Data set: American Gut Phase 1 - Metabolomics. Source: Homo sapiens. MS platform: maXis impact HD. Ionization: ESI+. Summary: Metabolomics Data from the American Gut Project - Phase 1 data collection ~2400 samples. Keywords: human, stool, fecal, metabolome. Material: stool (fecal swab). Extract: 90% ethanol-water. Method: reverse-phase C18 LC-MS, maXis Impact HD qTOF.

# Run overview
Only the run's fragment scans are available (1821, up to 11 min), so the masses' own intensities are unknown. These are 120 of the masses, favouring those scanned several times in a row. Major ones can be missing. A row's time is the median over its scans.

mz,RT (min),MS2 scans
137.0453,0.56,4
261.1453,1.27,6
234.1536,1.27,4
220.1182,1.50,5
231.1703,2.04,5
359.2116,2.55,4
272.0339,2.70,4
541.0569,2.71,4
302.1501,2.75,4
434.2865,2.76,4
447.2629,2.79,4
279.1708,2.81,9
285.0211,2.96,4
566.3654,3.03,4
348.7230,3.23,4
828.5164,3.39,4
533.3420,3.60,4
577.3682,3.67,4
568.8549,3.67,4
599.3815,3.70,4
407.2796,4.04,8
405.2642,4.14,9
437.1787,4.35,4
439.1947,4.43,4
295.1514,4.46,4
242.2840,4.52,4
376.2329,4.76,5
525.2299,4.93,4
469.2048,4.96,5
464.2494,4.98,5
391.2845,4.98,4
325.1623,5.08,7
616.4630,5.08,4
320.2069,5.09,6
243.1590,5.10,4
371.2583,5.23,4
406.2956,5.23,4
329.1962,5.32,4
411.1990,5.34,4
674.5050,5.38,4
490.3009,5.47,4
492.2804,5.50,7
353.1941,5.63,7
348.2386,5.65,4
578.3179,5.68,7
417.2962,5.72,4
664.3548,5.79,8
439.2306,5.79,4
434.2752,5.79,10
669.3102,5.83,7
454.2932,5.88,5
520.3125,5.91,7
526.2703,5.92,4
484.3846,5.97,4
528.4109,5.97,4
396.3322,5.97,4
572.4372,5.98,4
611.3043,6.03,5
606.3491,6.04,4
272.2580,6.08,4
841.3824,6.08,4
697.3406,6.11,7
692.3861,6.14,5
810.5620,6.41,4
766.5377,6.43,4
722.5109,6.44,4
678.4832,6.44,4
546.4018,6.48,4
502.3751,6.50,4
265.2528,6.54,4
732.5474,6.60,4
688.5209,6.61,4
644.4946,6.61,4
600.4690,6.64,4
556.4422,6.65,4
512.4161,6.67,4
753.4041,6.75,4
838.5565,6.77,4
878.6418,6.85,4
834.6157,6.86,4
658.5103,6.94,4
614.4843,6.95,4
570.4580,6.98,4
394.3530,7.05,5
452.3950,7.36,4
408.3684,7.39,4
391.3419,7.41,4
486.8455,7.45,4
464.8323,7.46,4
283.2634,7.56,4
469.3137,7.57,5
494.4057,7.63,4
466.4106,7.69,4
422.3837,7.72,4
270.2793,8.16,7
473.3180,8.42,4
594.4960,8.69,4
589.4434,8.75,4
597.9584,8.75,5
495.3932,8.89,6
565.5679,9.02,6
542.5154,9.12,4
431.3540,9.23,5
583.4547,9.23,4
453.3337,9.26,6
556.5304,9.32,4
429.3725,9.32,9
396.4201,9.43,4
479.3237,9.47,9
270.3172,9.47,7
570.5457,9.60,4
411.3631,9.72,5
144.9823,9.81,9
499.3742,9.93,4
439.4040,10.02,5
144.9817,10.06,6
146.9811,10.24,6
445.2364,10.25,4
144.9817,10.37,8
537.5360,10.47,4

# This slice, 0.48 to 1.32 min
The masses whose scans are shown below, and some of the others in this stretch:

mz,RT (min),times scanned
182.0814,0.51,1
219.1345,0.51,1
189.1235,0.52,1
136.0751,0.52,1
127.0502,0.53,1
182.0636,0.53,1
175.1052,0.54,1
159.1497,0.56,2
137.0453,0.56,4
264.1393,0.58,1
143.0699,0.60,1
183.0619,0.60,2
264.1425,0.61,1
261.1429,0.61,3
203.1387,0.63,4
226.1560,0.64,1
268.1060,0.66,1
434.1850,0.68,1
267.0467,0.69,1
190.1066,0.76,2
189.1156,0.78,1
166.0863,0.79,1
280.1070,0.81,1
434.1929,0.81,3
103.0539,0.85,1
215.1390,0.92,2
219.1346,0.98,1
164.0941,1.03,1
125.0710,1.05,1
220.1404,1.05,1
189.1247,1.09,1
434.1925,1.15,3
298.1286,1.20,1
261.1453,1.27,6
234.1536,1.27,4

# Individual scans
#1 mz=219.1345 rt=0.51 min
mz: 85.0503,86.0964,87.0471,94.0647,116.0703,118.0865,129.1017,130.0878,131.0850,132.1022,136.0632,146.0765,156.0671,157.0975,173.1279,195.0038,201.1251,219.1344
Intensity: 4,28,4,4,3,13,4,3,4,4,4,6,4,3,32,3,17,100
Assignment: Mass differences fit CH2O2 to 173.1279. Ion C9H19N2O4+, likely [M+H]+ of C9H18N2O4; structure open. Estimated probability 0.82.
Candidates for C9H18N2O4 [M+H]+, with the chance of each:
  0.15 Serylleucine, CC(C)CC(NC(=O)C(N)CO)C(=O)O
  0.85 none of these

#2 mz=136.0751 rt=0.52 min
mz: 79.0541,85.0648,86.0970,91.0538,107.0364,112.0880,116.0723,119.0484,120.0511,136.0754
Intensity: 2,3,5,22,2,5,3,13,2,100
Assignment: Ion formula C8H10NO+; adduct and structure open. Possibly formed in the source. Estimated probability 1.00.

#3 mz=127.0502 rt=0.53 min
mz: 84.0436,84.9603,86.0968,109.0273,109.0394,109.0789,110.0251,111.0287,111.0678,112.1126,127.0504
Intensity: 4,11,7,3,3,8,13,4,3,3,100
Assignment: Mass differences fit H2O to 109.0394, HNCO to 84.0436. Ion formula C5H7N2O2+; adduct and structure open.

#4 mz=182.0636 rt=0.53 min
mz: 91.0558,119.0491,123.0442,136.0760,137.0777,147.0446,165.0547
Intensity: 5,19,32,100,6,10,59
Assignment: Fragments with one fitting formula: 136.0760 C8H10NO+.

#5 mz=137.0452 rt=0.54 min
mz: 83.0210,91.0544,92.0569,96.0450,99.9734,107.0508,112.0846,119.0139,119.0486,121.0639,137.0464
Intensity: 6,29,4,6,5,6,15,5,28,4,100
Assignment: Ion formula C5H5N4O+; adduct and structure open. A better scan would help confirm this.

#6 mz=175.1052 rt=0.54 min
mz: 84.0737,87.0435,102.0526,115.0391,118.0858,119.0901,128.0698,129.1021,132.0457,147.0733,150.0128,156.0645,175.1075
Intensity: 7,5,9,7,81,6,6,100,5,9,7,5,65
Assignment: [M+H]+ of C7H14N2O3; a weak lead is Gly-Val, CC(C)C(NC(=O)CN)C(=O)O or something close to it. Estimated probability 0.53.
Candidates for C7H14N2O3 [M+H]+, with the chance of each:
  0.31 Gly-Val, CC(C)C(NC(=O)CN)C(=O)O
  0.69 none of these

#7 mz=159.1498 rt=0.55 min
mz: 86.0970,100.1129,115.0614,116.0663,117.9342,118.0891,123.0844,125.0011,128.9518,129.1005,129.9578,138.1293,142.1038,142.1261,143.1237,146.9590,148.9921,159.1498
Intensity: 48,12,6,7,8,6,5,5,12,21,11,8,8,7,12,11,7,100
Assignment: Ion formula probably C8H19N2O+.

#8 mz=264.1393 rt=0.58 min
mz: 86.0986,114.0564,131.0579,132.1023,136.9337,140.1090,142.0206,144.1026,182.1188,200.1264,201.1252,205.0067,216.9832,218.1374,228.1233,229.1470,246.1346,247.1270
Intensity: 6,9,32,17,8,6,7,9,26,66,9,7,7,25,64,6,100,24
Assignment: Fragments with one fitting formula: 144.1026 C7H14NO2+, 132.1023 C6H14NO2+.

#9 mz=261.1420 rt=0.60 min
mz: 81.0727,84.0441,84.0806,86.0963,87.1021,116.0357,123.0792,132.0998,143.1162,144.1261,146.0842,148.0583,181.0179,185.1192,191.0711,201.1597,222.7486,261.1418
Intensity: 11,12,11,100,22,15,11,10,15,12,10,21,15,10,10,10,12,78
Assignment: Fragments with one fitting formula: 86.0963 C5H12N+, 84.0806 C5H10N+. Formula candidates: C15H21N2S+, score 0.13.

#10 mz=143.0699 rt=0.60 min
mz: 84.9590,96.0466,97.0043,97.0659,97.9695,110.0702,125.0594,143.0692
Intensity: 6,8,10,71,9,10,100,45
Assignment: Mass differences fit H2O to 125.0594. Ion formula probably C7H11O3+. A better scan would help confirm this. Estimated probability 0.77.

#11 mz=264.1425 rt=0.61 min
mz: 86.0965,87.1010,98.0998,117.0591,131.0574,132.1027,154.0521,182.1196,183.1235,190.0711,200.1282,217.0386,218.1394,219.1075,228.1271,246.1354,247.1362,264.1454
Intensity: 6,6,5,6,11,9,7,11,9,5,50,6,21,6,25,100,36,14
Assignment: Ion formula C11H22NO6+; adduct and structure open. A better scan would help confirm this.

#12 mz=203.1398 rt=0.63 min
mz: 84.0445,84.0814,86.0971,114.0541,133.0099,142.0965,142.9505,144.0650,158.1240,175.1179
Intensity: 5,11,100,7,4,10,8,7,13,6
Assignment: Ion C9H19N2O3+, likely [M+H]+ of C9H18N2O3; structure open. Estimated probability 0.91.

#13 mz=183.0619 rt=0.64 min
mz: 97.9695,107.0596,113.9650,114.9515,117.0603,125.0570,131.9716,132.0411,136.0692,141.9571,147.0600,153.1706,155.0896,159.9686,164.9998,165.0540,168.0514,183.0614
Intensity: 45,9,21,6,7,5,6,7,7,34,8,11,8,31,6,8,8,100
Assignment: Likely inorganic or metal-containing ion. A better scan would help confirm this. Estimated probability 0.71.

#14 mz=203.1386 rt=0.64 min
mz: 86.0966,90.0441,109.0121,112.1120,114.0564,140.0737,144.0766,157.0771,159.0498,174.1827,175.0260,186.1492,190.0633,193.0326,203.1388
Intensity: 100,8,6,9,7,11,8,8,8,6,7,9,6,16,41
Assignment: Ion C9H19N2O3+, likely [M+H]+ of C9H18N2O3; structure open. Estimated probability 0.81. Likely class: Carboxylic acids and derivatives.
Candidates for C9H18N2O3 [M+H]+, with the chance of each:
  0.38 Leu-ala, CC(C)CC(N)C(=O)NC(C)C(=O)O
  0.05 Ala-Ile, CCC(C)C(NC(=O)C(C)N)C(=O)O
  0.57 none of these

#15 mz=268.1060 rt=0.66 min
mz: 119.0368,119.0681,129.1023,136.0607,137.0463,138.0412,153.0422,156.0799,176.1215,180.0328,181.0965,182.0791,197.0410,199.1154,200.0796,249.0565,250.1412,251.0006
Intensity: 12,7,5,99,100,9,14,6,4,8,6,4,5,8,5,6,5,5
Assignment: Likely Adenosine, Nc1ncnc2c1ncn2C1OC(CO)C(O)C1O (C10H13N5O4, [M+H]+). Estimated probability 0.77.
Candidates for C10H13N5O4 [M+H]+, with the chance of each:
  0.77 Adenosine, Nc1ncnc2c1ncn2C1OC(CO)C(O)C1O
  0.23 none of these

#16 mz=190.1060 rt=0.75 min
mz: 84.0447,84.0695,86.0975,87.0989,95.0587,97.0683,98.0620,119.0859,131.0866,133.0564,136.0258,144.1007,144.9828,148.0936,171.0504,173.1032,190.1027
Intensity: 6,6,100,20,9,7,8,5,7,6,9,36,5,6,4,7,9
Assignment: Mass differences fit CH2O2 to 144.1007. Ion formula C8H16NO4+; adduct and structure open. A better scan would help confirm this.

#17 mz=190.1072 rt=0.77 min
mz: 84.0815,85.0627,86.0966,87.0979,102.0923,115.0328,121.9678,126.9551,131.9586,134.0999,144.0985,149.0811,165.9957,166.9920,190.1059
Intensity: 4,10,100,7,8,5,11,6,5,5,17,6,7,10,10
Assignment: Ion formula C8H16NO4+; adduct and structure open. Estimated probability 0.99.

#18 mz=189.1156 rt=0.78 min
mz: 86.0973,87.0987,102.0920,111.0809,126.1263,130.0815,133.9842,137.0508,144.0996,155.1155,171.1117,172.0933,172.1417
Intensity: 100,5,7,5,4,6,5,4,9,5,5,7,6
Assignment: Fragments with one fitting formula: 86.0973 C5H12N+.

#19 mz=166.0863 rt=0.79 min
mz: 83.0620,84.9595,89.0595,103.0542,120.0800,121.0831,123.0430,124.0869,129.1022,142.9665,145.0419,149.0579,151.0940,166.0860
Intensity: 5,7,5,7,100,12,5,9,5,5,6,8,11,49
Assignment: Mass differences fit CH2O2 to 120.0800. Likely Phenylalanine, NC(Cc1ccccc1)C(=O)O (C9H11NO2, [M+H]+). A better scan would help confirm this. Estimated probability 0.81.
Candidates for C9H11NO2 [M+H]+, with the chance of each:
  0.81 Phenylalanine, NC(Cc1ccccc1)C(=O)O
  0.19 none of these

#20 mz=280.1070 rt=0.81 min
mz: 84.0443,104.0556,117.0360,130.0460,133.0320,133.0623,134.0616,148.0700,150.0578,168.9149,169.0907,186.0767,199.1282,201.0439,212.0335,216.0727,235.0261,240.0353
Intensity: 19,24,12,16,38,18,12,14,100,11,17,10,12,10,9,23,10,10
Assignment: Fragments with one fitting formula: 84.0443 C4H6NO+.

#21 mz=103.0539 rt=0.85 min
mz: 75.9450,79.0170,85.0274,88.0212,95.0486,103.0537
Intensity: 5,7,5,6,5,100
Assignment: Ion formula probably C8H7+. A better scan would help confirm this.

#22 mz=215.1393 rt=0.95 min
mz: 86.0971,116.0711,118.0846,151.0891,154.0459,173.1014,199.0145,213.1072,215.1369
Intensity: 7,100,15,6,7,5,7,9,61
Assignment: Fragments with one fitting formula: 116.0711 C5H10NO2+, 86.0971 C5H12N+. Formula candidates: C10H19N2O3+, score 0.29.

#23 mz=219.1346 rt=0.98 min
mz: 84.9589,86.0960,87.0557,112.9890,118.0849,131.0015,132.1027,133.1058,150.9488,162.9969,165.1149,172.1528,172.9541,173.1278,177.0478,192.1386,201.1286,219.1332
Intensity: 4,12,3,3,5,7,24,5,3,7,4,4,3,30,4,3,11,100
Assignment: Mass differences fit CH2O2 to 173.1278. Ion formula C9H19N2O4+; adduct and structure open. A better scan would help confirm this.

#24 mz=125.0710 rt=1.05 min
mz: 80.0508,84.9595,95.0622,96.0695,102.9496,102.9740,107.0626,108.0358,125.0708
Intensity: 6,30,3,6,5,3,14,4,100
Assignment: Ion formula C6H9N2O+; adduct and structure open. A better scan would help confirm this.

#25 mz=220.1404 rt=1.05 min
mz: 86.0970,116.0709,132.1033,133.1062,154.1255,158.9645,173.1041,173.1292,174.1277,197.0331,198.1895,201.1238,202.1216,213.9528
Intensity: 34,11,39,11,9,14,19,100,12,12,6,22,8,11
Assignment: Unknown.

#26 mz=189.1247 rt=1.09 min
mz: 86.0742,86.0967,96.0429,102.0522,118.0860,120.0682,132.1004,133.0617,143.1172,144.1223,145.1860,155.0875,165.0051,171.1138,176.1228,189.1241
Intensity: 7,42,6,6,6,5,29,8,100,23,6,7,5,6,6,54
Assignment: Fragments with one fitting formula: 118.0860 C5H12NO2+, 86.0967 C5H12N+.

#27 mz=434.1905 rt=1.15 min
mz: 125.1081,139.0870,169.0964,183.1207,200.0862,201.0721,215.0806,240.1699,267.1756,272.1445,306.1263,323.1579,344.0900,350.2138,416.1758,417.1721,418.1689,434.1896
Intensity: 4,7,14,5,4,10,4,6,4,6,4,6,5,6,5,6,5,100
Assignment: [M+H]+ of C25H27N3O2S; best candidate, uncertain: Brexpiprazole, O=c1ccc2ccc(OCCCCN3CCN(c4cccc5sccc45)CC3)cc2[nH]1. A better scan would help confirm this. Estimated probability 0.68.
Candidates for C25H27N3O2S [M+H]+, with the chance of each:
  0.68 Brexpiprazole, O=c1ccc2ccc(OCCCCN3CCN(c4cccc5sccc45)CC3)cc2[nH]1
  0.32 none of these

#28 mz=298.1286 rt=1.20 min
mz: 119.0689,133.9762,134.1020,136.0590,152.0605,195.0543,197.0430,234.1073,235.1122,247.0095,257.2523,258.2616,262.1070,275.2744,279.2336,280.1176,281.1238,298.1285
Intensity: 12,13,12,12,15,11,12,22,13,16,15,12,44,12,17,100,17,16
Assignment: Mass differences fit H2O to 280.1176, 2 H2O to 262.1070. Ion formula probably C14H20NO6+.

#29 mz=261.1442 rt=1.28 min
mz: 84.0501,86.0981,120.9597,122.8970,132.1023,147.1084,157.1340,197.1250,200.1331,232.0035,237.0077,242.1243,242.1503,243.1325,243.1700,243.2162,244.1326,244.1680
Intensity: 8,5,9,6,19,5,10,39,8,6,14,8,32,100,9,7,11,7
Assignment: Ion C11H21N2O5+, likely [M+H]+ of C11H20N2O5; structure open. Estimated probability 0.91.
Candidates for C11H20N2O5 [M+H]+, with the chance of each:
  0.31 gamma-Glutamylleucine, CC(C)CC(NC(=O)CCC(N)C(=O)O)C(=O)O
  0.69 none of these

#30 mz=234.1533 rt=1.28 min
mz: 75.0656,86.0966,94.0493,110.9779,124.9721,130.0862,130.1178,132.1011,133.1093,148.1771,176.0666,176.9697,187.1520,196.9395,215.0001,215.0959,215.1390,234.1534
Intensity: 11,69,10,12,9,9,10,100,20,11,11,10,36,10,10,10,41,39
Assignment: Fragments with one fitting formula: 130.0862 C6H12NO2+, 86.0966 C5H12N+.

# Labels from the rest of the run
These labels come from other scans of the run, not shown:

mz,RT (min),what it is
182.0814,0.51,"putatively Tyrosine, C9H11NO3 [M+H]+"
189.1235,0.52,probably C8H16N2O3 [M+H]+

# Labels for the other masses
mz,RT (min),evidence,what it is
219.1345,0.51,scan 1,probably C9H18N2O4 [M+H]+
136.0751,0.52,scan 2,C8H10NO+
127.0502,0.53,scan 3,probably C5H7N2O2+
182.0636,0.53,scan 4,no label
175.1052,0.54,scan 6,"tentatively Gly-Val or an isomer, C7H14N2O3 [M+H]+"
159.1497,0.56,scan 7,tentatively C8H19N2O+
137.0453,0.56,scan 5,probably C5H5N4O+
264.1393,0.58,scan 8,no label
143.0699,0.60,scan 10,tentatively C7H11O3+
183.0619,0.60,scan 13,probably an inorganic or metal-containing ion
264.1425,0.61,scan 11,probably C11H22NO6+
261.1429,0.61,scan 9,no label
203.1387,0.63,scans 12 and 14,probably C9H18N2O3 [M+H]+
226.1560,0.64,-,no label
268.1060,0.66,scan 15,"likely Adenosine, C10H13N5O4 [M+H]+"
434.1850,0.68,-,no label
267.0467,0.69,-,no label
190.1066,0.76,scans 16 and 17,probably C8H16NO4+
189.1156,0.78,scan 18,no label
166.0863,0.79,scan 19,"likely Phenylalanine, C9H11NO2 [M+H]+"
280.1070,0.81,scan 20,no label
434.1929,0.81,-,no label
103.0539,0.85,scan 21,tentatively C8H7+
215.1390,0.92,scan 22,no label
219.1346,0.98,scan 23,probably C9H19N2O4+
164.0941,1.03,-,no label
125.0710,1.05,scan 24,probably C6H9N2O+
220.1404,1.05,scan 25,no label
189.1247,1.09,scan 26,no label
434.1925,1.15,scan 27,"tentatively Brexpiprazole, C25H27N3O2S [M+H]+"
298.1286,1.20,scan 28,tentatively C14H20NO6+
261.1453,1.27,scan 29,probably C11H20N2O5 [M+H]+
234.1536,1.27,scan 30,no label